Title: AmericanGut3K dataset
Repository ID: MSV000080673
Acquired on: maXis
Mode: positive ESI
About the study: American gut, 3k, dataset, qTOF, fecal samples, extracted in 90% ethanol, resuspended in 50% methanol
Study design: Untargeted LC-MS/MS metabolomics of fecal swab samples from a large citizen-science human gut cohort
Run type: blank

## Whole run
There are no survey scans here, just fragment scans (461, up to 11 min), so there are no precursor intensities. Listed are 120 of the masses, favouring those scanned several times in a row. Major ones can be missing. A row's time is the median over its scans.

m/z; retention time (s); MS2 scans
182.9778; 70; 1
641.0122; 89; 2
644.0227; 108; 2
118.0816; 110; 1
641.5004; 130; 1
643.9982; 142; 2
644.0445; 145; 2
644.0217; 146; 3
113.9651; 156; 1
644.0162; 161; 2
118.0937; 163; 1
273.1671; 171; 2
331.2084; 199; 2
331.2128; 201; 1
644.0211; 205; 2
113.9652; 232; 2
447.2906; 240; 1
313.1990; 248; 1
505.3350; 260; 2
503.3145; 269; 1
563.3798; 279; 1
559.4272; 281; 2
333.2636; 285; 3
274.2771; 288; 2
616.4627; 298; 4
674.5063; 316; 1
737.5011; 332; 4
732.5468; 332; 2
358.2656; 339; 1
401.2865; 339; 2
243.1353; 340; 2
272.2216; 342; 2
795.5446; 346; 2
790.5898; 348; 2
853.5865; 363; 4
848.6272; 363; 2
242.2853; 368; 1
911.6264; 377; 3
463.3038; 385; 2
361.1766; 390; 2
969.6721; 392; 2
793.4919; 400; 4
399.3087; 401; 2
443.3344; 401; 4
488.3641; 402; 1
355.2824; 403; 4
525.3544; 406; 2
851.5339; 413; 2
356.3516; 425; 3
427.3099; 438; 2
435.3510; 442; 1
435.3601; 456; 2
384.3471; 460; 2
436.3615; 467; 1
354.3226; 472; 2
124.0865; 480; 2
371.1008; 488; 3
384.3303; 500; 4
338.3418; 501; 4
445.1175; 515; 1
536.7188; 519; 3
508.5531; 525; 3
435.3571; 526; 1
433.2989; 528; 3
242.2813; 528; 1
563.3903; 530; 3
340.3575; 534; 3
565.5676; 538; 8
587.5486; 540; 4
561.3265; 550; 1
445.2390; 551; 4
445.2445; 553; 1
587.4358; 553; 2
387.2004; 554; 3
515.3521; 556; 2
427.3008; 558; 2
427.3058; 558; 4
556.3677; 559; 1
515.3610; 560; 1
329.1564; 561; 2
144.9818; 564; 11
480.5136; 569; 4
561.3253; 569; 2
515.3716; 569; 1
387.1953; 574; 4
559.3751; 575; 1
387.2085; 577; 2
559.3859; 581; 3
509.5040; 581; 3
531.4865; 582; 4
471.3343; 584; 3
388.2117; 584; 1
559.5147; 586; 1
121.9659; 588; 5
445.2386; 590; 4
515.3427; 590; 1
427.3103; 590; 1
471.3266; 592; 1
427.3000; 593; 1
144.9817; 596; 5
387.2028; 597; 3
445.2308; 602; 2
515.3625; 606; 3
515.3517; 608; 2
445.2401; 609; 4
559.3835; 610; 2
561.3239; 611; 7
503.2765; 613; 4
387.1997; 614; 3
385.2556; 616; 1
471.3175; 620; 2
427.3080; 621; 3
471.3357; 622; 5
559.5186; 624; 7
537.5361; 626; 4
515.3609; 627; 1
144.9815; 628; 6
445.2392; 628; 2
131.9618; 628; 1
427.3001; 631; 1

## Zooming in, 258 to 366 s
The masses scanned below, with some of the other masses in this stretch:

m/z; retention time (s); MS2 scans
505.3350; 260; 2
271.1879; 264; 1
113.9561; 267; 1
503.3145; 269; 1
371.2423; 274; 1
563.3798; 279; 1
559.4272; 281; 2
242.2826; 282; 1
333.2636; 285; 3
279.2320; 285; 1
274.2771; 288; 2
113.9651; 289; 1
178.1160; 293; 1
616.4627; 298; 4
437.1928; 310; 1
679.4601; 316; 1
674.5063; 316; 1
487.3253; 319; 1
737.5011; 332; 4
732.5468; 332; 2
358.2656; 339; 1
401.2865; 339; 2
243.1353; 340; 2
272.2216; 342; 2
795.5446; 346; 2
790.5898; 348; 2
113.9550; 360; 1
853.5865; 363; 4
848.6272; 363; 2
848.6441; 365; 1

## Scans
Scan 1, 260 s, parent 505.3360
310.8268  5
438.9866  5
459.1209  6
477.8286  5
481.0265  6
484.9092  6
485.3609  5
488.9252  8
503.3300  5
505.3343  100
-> Ion formula probably C26H49O9+. A better scan would help confirm this.

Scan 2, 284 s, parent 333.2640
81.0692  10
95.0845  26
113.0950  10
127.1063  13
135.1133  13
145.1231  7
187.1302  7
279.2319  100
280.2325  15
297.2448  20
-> Likely formula C18H36O5 ([M+H]+, ion C18H37O5+). A better scan would help confirm this.
Peak formulas, by exact mass: m/z 279.2319 C18H31O2+ loss of 3 H2O | m/z 113.0950 C7H13O+ | m/z 95.0845 C7H11+ | m/z 81.0692 C6H9+

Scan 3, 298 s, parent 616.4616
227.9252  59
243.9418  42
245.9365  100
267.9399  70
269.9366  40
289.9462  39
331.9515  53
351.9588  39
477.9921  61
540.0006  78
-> Ion formula probably C30H66NO11+. A better scan would help confirm this. Some main peaks are unassigned, so the spectrum may be mixed.

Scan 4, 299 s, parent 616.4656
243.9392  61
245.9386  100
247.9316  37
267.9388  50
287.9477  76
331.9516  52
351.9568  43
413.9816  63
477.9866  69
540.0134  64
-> Ion formula probably C30H66NO11+. A better scan would help confirm this. Some main peaks are unassigned, so the spectrum may be mixed.

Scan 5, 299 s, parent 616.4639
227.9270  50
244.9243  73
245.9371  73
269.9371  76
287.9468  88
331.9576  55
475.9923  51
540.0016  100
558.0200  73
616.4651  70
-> Ion formula probably C30H66NO11+. A better scan would help confirm this. Some main peaks are unassigned, so the spectrum may be mixed.

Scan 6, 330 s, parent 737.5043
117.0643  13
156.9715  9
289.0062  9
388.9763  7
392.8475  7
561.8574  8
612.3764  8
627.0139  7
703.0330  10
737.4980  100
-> Ion formula probably C36H74NaO13+. This ion alone may not settle the call.

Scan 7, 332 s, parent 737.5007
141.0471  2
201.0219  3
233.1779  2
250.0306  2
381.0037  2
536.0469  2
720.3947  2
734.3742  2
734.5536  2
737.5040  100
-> Ion formula C36H74NaO13+; adduct and structure open. This ion alone may not settle the call.

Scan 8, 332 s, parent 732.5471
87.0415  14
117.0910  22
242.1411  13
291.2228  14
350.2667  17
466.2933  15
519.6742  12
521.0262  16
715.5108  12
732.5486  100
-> Ion formula probably C36H78NO13+. A better scan would help confirm this.

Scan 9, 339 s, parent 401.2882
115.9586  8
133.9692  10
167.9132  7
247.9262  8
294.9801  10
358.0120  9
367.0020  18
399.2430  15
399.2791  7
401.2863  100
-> Ion formula C20H42NaO6+; adduct and structure open. This ion alone may not settle the call.

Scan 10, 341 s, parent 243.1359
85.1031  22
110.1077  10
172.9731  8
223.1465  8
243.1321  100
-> Ion formula probably C14H20NaO2+. A better scan would help confirm this.

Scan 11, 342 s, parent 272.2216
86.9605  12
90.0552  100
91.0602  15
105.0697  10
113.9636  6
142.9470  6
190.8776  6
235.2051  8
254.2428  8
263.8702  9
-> Likely formula C15H29NO3 ([M+H]+, ion C15H30NO3+). Likely class: Carboxylic acids and derivatives.
Peak formulas, by exact mass: m/z 105.0697 C8H9+ | m/z 90.0552 C3H8NO2+
Structure candidates for C15H29NO3 [M+H]+, most likely first: 0.19 N-Dodecanoyl-N-methylglycine, CCCCCCCCCCCC(=O)N(C)CC(=O)O | 0.03 2-(dodecanoylamino)propanoic acid, CCCCCCCCCCCC(=O)NC(C)C(=O)O | 0.78 something else

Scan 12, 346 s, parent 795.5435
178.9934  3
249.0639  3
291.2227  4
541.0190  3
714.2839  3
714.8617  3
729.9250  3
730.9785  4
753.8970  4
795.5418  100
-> Ion formula probably C39H80NaO14+. This ion alone may not settle the call.

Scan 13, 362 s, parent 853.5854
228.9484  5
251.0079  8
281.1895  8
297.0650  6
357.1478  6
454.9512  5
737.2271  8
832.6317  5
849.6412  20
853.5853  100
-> Ion formula probably C42H86NaO15+. This ion alone may not settle the call.

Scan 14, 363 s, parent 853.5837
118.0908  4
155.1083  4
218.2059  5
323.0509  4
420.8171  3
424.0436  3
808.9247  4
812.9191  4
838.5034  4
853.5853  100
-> Ion formula probably C42H86NaO15+. This ion alone may not settle the call.

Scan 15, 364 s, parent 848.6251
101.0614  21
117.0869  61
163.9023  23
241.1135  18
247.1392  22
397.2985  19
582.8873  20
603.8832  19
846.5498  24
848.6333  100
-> Ion formula probably C42H90NO15+. A better scan would help confirm this. Some main peaks are unassigned, so the spectrum may be mixed.

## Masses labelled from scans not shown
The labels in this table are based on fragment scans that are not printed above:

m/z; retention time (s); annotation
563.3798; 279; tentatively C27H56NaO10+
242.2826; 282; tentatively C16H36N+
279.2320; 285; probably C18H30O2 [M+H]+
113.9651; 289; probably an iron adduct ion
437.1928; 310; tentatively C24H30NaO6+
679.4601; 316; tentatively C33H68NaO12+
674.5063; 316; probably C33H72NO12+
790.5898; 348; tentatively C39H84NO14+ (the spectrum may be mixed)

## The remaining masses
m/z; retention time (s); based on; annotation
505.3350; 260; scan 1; tentatively C26H49O9+
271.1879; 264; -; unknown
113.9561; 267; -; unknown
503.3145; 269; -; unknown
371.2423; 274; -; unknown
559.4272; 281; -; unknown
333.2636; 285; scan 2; probably C18H36O5 [M+H]+
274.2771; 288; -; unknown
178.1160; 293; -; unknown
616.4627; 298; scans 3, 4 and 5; tentatively C30H66NO11+ (the spectrum may be mixed)
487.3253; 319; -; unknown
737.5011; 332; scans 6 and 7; tentatively C36H74NaO13+
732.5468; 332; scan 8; tentatively C36H78NO13+
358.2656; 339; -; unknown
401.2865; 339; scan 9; probably C20H42NaO6+
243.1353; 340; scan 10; tentatively C14H20NaO2+
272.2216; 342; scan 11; probably C15H29NO3 [M+H]+
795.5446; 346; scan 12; tentatively C39H80NaO14+
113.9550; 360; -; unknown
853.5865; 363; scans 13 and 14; tentatively C42H86NaO15+
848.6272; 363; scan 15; tentatively C42H90NO15+ (the spectrum may be mixed)
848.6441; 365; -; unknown